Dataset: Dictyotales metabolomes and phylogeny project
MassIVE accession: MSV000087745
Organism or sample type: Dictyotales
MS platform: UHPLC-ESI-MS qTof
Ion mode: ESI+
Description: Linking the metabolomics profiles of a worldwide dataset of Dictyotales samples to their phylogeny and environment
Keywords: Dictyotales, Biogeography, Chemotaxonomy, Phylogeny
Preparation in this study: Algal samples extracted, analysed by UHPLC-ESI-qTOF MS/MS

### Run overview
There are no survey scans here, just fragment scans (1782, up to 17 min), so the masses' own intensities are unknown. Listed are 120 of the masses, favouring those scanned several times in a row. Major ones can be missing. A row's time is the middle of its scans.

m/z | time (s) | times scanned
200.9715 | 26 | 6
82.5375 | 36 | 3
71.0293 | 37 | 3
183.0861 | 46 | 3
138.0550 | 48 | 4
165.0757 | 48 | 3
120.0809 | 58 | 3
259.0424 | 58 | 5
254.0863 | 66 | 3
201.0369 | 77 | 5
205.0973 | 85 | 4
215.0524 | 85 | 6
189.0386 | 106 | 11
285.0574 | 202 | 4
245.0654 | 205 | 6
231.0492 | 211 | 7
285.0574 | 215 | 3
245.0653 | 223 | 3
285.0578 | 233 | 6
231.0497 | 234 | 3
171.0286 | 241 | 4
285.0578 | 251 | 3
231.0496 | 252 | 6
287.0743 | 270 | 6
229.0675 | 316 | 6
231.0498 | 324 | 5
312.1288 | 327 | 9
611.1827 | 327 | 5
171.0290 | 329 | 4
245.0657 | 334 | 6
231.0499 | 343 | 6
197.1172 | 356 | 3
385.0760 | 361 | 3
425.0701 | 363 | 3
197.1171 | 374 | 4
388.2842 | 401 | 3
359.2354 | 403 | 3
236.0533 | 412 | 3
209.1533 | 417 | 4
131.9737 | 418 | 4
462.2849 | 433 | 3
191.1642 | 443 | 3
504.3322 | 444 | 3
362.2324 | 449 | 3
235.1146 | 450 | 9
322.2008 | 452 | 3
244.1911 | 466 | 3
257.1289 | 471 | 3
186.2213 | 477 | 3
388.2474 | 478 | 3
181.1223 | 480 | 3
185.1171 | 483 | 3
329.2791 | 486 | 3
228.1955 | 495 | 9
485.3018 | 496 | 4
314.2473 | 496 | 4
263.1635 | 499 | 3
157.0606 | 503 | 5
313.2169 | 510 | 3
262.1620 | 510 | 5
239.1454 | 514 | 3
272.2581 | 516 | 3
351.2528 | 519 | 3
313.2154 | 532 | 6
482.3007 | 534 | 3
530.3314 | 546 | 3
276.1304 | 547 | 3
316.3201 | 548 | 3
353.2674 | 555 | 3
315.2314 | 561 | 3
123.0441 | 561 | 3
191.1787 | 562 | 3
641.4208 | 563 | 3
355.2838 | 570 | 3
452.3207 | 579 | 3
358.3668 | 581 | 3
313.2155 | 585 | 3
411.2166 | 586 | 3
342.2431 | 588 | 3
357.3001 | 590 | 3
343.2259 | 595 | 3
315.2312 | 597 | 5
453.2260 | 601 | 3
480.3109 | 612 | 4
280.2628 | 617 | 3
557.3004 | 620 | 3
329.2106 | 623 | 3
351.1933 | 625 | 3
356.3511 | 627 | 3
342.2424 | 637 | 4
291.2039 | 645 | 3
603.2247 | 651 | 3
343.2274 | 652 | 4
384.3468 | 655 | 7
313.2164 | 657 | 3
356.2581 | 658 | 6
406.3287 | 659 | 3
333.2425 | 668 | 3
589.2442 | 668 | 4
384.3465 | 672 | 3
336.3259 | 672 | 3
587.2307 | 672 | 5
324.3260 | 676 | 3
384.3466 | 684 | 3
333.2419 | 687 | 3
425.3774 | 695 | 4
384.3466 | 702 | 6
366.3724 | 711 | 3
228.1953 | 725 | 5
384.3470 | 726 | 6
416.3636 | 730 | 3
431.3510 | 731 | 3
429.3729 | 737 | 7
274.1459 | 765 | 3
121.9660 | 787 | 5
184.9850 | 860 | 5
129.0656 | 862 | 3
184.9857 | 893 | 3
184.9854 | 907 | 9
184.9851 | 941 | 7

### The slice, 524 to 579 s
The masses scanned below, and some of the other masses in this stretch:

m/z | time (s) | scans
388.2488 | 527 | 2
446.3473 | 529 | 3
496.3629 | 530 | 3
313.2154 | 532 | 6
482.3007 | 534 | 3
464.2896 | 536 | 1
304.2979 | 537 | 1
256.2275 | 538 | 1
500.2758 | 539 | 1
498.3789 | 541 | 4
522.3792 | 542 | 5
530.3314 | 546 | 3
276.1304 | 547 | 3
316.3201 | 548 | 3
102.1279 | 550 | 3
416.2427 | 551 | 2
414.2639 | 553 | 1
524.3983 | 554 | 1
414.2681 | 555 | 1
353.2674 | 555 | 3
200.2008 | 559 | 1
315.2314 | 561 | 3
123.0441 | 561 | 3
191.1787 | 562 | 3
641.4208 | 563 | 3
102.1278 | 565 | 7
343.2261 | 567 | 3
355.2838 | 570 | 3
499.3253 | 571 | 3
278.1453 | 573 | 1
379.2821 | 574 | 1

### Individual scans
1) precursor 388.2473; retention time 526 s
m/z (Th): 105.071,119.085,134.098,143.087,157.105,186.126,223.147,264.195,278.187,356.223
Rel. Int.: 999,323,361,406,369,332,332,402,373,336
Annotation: Tentative composition C23H34NO4+. Some main peaks are unassigned, so the spectrum may be mixed.

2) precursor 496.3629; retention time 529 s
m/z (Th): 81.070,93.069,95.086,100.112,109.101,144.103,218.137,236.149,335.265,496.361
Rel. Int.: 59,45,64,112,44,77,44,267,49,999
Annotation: [M+H]+ of LDGTS 18:3, C28H49NO6 (rule-based lipid annotation).
Peak formulas, by exact mass:
  81.070 C6H9+
  93.069 C7H9+
  95.086 C7H11+
  100.112 C6H14N+
  109.101 C8H13+
  144.103 C7H14NO2+
  218.137 C10H20NO4+
  236.149 C10H22NO5+
  496.361 C28H50NO6+ precursor

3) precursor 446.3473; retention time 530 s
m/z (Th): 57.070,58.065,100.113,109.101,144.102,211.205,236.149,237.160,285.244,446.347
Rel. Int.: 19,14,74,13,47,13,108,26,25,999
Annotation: Fragments are those of a lyso-DGTS or lyso-DGTA betaine lipid. Mass fits LDGTS 14:0, C24H47NO6, as [M+H]+.
Peak formulas, by exact mass:
  57.070 C4H9+
  58.065 C3H8N+
  100.113 C6H14N+
  109.101 C8H13+
  144.102 C7H14NO2+
  211.205 C14H27O+
  236.149 C10H22NO5+
  285.244 C17H33O3+ (C7H15NO3 lost)
  446.347 C24H48NO6+ precursor

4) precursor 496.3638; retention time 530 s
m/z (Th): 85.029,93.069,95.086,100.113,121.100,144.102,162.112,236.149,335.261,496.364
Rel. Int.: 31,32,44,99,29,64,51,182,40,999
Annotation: lyso-DGTS or lyso-DGTA betaine lipid; LDGTS 18:3; C28H49NO6; [M+H]+.
Peak formulas, by exact mass:
  85.029 C4H5O2+
  95.086 C7H11+
  100.113 C6H14N+
  121.100 C9H13+
  144.102 C7H14NO2+
  162.112 C7H16NO3+
  236.149 C10H22NO5+
  496.364 C28H50NO6+ precursor

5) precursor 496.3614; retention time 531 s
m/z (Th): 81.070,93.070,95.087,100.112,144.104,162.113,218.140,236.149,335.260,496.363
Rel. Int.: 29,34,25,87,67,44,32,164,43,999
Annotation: Tentative composition C28H50NO6+. (p = 0.66).
Peak formulas, by exact mass:
  81.070 C6H9+
  93.070 C7H9+
  100.112 C6H14N+
  236.149 C10H22NO5+
  496.363 C28H50NO6+ precursor

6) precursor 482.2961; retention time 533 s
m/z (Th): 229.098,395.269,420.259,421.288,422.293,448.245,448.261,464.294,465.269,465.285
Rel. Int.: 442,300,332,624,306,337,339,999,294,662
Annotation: Neutral losses: NH3 to 465.269.

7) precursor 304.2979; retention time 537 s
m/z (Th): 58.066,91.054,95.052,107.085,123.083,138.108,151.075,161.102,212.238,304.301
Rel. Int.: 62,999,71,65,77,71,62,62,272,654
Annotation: Tentative composition C21H38N+. (p = 0.55).
Peak formulas, by exact mass:
  58.066 C3H8N+
  91.054 C7H7+
  107.085 C8H11+ (C13H27N lost)
  304.301 C21H38N+ precursor

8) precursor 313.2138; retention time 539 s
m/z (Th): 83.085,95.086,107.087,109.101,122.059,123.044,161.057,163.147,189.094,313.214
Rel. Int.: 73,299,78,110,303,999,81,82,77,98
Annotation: Tentative composition C21H29O2+. A better scan would help confirm this. (p = 0.72).
Peak formulas, by exact mass:
  83.085 C6H11+
  95.086 C7H11+
  109.101 C8H13+
  123.044 C7H7O2+ (C14H22 lost)

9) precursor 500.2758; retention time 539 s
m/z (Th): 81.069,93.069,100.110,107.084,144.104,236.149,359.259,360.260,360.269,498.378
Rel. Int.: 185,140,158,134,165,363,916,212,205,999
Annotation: lysophosphatidylethanolamine; LPE 20:5; C25H42NO7P; [M+H]+.
Peak formulas, by exact mass:
  81.069 C6H9+
  93.069 C7H9+
  359.259 C23H35O3+ (C2H8NO4P lost)

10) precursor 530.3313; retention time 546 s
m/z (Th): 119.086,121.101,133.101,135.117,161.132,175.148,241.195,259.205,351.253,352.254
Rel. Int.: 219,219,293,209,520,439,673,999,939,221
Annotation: Ion C27H48NO9+, likely [M+NH4]+ of C27H44O9; structure open. (p = 0.95).
Peak formulas, by exact mass:
  119.086 C9H11+
  121.101 C9H13+
  133.101 C10H13+
  135.117 C10H15+
  161.132 C12H17+
  175.148 C13H19+
  241.195 C18H25+
  259.205 C18H27O+
  351.253 C21H35O4+ (C6H13NO5 lost)

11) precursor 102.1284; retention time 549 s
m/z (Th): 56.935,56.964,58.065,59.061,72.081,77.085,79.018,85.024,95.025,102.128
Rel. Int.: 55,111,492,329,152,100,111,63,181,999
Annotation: Fragments with one fitting formula: 72.081 C4H10N+, 58.065 C3H8N+.

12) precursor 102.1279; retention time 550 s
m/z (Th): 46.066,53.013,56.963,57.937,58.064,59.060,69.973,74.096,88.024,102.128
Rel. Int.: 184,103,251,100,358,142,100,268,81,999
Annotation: [M+H]+ of C6H15N; best candidate, uncertain: Triethylamine, CCN(CC)CC.

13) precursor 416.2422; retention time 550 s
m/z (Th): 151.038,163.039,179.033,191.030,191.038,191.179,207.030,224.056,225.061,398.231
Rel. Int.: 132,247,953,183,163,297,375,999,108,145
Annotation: Tentative composition C24H34NO5+. (p = 0.90).
Peak formulas, by exact mass:
  163.039 C9H7O3+
  179.033 C9H7O4+
  191.179 C14H23+
  224.056 C10H10NO5+ (C14H24 lost)
  398.231 C24H32NO4+ (H2O lost)

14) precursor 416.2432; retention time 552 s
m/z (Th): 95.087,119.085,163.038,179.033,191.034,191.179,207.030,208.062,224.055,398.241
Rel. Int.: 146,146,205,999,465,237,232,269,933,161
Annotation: Tentative composition C24H34NO5+. (p = 0.69).
Peak formulas, by exact mass:
  119.085 C9H11+
  163.038 C9H7O3+
  179.033 C9H7O4+
  191.034 C10H7O4+
  191.179 C14H23+
  224.055 C10H10NO5+ (C14H24 lost)

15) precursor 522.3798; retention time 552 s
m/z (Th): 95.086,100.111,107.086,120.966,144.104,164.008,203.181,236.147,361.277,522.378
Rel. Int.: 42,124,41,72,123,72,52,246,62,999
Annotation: Tentative composition C30H52NO6+. A better scan would help confirm this.

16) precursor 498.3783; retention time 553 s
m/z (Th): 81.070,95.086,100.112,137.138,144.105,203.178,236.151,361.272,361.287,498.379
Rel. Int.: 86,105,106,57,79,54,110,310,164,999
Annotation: Tentative composition C28H52NO6+. A better scan would help confirm this.

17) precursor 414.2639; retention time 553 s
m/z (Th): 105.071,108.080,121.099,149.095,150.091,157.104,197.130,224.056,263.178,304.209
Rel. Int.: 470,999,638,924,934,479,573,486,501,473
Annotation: Tentative composition C25H36NO4+.

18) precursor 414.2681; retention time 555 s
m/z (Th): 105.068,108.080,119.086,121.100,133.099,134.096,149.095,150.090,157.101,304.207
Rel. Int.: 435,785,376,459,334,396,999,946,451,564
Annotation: Fragments with one fitting formula: 157.101 C12H13+, 134.096 C9H12N+, 121.100 C9H13+, 119.086 C9H11+, 108.080 C7H10N+.

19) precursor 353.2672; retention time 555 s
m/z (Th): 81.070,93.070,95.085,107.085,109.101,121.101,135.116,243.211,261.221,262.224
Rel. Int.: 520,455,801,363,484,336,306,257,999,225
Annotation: Composition C21H37O4+; not identified further. (p = 1.00). Class: Fatty Acyls.
Peak formulas, by exact mass:
  81.070 C6H9+
  93.070 C7H9+
  95.085 C7H11+
  107.085 C8H11+
  109.101 C8H13+
  121.101 C9H13+
  135.116 C10H15+
  243.211 C18H27+
  261.221 C18H29O+ (C3H8O3 lost)

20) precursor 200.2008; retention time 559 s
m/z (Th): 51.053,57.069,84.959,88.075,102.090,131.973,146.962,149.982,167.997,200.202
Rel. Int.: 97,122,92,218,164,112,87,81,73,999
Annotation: Tentative composition C12H26NO+.

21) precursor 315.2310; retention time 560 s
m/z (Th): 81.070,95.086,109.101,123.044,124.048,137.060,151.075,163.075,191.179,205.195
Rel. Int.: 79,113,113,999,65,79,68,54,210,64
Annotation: Ion C21H31O2+, likely [M+H]+ of C21H30O2; structure open. (p = 0.89).
Peak formulas, by exact mass:
  81.070 C6H9+
  95.086 C7H11+
  109.101 C8H13+
  123.044 C7H7O2+ (C14H24 lost)
  137.060 C8H9O2+ (C13H22 lost)
  151.075 C9H11O2+ (C12H20 lost)
  163.075 C10H11O2+ (C11H20 lost)
  191.179 C14H23+ (C7H8O2 lost)
  205.195 C15H25+ (C6H6O2 lost)
Possible structures for C21H30O2 [M+H]+ (probability):
  0.10 CC1=CCC2C(C)(C)CCCC2(C)C1Cc1cc(O)ccc1O
  0.05 CC1CCC2C(C)(C)CCCC23Oc2ccc(O)cc2CC13C
  0.05 CC1(C)CCCC2(C)C1CCC1(C)Oc3ccc(O)cc3CC12
  0.04 CC1(C)CCCC2(C)C1CCC1(C)Oc3cccc(O)c3CC12
  0.03 CC1CCC2=C(CCCC2(C)C)C1(C)Cc1cc(O)ccc1O
  0.73 something else

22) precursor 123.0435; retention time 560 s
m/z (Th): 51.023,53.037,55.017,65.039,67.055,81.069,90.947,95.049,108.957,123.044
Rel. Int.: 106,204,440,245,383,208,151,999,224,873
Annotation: Ion C7H7O2+, likely [M+H]+ of C7H6O2; structure open. (p = 0.89).
Peak formulas, by exact mass:
  51.023 C4H3+ (C3H4O2 lost)
  55.017 C3H3O+ (C4H4O lost)
  65.039 C5H5+ (C2H2O2 lost)
  67.055 C5H7+ (C2O2 lost)
  95.049 C6H7O+ (CO lost)
  123.044 C7H7O2+ precursor

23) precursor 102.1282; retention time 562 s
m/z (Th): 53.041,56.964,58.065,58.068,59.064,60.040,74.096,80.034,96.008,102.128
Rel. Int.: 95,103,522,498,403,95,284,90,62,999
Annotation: Composition C6H16N+; not identified further. A better scan would help confirm this.

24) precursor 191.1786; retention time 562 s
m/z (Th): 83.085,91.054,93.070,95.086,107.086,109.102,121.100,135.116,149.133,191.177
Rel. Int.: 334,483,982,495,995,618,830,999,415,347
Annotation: Composition C14H23+; not identified further. (p = 1.00).
Peak formulas, by exact mass:
  83.085 C6H11+ (C8H12 lost)
  91.054 C7H7+ (C7H16 lost)
  93.070 C7H9+ (C7H14 lost)
  95.086 C7H11+ (C7H12 lost)
  107.086 C8H11+ (C6H12 lost)
  121.100 C9H13+ (C5H10 lost)
  135.116 C10H15+ (C4H8 lost)
  149.133 C11H17+ (C3H6 lost)
  191.177 C14H23+ precursor

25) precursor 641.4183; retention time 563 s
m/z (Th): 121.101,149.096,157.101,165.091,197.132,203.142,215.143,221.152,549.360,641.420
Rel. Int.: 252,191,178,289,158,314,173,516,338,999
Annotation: Composition C42H57O5+; not identified further. (p = 0.95).
Peak formulas, by exact mass:
  121.101 C9H13+
  149.096 C10H13O+
  157.101 C12H13+
  165.091 C10H13O2+
  197.132 C15H17+
  203.142 C14H19O+
  215.143 C15H19O+
  221.152 C14H21O2+
  549.360 C35H49O5+ (C7H8 lost)
  641.420 C42H57O5+ precursor
Possible structures for C42H58O6 [M+H-H2O]+ (probability):
  0.23 Fucoxanthin, CC(=O)OC1CC(C)(C)C(=C=CC(C)=CC=CC(C)=CC=CC=C(C)C=CC=C(C)C(=O)CC23OC2(C)CC(O)CC3(C)C)C(C)(O)C1
  0.77 something else

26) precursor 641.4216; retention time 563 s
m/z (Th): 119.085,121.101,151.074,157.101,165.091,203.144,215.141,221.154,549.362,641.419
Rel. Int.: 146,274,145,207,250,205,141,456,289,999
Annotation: Composition C42H57O5+; not identified further. (p = 0.95).
Peak formulas, by exact mass:
  119.085 C9H11+
  121.101 C9H13+
  157.101 C12H13+
  165.091 C10H13O2+
  203.144 C14H19O+
  221.154 C14H21O2+
  641.419 C42H57O5+ precursor
Possible structures for C42H58O6 [M+H-H2O]+ (probability):
  0.23 Fucoxanthin, CC(=O)OC1CC(C)(C)C(=C=CC(C)=CC=CC(C)=CC=CC=C(C)C=CC=C(C)C(=O)CC23OC2(C)CC(O)CC3(C)C)C(C)(O)C1
  0.77 something else

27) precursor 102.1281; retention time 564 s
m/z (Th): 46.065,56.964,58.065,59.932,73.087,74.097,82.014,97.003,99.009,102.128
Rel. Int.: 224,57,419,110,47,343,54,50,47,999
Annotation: Composition C6H16N+; not identified further. A better scan would help confirm this.

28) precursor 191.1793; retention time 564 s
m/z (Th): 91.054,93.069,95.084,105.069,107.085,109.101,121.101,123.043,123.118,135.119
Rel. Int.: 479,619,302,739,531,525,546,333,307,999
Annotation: Composition C14H23+; not identified further.

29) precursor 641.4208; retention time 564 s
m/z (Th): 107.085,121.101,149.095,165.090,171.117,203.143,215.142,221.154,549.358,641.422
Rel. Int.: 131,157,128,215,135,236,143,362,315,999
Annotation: Composition C42H57O5+; not identified further. (p = 0.95).
Peak formulas, by exact mass:
  107.085 C8H11+
  121.101 C9H13+
  149.095 C10H13O+
  171.117 C13H15+
  203.143 C14H19O+
  215.142 C15H19O+
  221.154 C14H21O2+
  549.358 C35H49O5+ (C7H8 lost)
  641.422 C42H57O5+ precursor
Possible structures for C42H58O6 [M+H-H2O]+ (probability):
  0.23 Fucoxanthin, CC(=O)OC1CC(C)(C)C(=C=CC(C)=CC=CC(C)=CC=CC=C(C)C=CC=C(C)C(=O)CC23OC2(C)CC(O)CC3(C)C)C(C)(O)C1
  0.77 something else

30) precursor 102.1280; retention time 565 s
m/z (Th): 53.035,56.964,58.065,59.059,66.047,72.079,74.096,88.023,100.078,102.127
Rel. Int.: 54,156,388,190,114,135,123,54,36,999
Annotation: Composition C6H16N+; not identified further. A better scan would help confirm this.

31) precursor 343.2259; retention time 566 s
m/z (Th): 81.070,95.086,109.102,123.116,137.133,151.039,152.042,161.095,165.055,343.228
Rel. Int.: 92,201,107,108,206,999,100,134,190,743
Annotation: Ion C22H31O3+, likely [M+H]+ of C22H30O3; structure open. (p = 0.81). Class: Prenol lipids.
Peak formulas, by exact mass:
  81.070 C6H9+
  95.086 C7H11+
  109.102 C8H13+
  123.116 C9H15+
  137.133 C10H17+
  151.039 C8H7O3+ (C14H24 lost)
  161.095 C11H13O+ (C11H18O2 lost)
  165.055 C9H9O3+ (C13H22 lost)
  343.228 C22H31O3+ precursor
Possible structures for C22H30O3 [M+H]+ (probability):
  0.25 CC(C)=CCCC(C)=CCCC(C)=CCc1cc(C(=O)O)ccc1O
  0.04 CC(C)=CCCC(C)=CCCC(C)=CCc1ccc(C(=O)O)c(O)c1
  0.71 something else

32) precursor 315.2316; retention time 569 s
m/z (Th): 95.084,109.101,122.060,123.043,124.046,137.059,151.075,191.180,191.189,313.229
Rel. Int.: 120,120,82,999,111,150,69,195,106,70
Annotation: Tentative composition C21H31O2+. Another ion of the same compound would help confirm this. (p = 0.61).
Peak formulas, by exact mass:
  109.101 C8H13+
  123.043 C7H7O2+ (C14H24 lost)
  137.059 C8H9O2+ (C13H22 lost)
  151.075 C9H11O2+ (C12H20 lost)
  191.180 C14H23+ (C7H8O2 lost)

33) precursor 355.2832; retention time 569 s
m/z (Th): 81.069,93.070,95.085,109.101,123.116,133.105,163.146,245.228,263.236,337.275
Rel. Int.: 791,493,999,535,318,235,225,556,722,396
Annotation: Composition C21H39O4+; not identified further. (p = 1.00).
Peak formulas, by exact mass:
  81.069 C6H9+
  93.070 C7H9+
  95.085 C7H11+
  109.101 C8H13+
  263.236 C18H31O+ (C3H8O3 lost)
  337.275 C21H37O3+ (H2O lost)

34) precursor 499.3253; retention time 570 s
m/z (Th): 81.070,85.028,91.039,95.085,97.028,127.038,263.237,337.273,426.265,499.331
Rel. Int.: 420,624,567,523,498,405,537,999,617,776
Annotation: Neutral losses: C6H10O5 to 337.273. Fragments with one fitting formula: 95.085 C7H11+, 91.039 C3H7O3+, 85.028 C4H5O2+, 81.070 C6H9+.

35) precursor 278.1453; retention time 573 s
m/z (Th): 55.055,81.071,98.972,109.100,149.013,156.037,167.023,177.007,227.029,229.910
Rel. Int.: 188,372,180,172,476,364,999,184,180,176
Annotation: Fragments with one fitting formula: 109.100 C8H13+.

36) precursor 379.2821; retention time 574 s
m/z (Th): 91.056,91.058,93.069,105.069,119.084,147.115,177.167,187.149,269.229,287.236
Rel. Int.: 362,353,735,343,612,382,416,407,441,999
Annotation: Fragments with one fitting formula: 105.069 C8H9+, 93.069 C7H9+.

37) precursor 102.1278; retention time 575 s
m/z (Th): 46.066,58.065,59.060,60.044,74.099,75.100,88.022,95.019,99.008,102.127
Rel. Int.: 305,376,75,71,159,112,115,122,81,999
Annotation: Ion C6H16N+, likely [M+H]+ of C6H15N; structure open.

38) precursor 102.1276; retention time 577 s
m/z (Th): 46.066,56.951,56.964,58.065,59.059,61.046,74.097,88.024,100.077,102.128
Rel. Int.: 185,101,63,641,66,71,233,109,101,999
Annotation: [M+H]+ of C6H15N; best candidate, uncertain: Triethylamine, CCN(CC)CC. (p = 0.63). Class: Organonitrogen compounds.
Peak formulas, by exact mass:
  46.066 C2H8N+ (C4H8 lost)
  58.065 C3H8N+ (C3H8 lost)
  74.097 C4H12N+ (C2H4 lost)
  102.128 C6H16N+ precursor
Possible structures for C6H15N [M+H]+ (probability):
  0.63 Triethylamine, CCN(CC)CC
  0.37 something else

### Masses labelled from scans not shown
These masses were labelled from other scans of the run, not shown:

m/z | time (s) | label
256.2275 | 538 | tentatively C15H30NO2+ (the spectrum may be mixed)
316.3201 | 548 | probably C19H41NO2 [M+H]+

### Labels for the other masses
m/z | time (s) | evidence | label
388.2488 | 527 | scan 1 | tentatively C23H34NO4+ (the spectrum may be mixed)
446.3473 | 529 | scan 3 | LDGTS 14:0, C24H47NO6 [M+H]+
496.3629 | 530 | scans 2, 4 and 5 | LDGTS 18:3, C28H49NO6 [M+H]+
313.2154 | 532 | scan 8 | tentatively C21H29O2+
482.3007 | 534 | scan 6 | unknown
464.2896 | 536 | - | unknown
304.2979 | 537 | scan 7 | tentatively C21H38N+
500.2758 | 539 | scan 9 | LPE 20:5, C25H42NO7P [M+H]+
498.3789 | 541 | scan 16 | tentatively C28H52NO6+
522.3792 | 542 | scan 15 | tentatively C30H52NO6+
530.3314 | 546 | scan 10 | probably C27H44O9 [M+NH4]+
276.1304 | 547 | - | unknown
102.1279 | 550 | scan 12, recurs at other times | tentatively Triethylamine, C6H15N [M+H]+, usually a lab contaminant (perhaps background, or a peak's tail)
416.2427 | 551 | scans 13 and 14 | tentatively C24H34NO5+
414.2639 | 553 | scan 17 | tentatively C25H36NO4+
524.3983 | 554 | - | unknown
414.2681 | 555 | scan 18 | unknown
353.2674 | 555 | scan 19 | C21H37O4+
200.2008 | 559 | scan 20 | tentatively C12H26NO+
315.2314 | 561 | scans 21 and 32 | probably C21H30O2 [M+H]+
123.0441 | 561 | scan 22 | probably C7H6O2 [M+H]+
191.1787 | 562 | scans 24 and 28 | C14H23+
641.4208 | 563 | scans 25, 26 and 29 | C42H57O5+
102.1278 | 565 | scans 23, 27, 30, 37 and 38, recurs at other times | tentatively Triethylamine, C6H15N [M+H]+, usually a lab contaminant (perhaps background, or a peak's tail)
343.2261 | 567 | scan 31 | probably C22H30O3 [M+H]+
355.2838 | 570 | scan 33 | C21H39O4+
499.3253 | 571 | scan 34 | unknown
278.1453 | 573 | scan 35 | unknown
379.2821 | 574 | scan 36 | unknown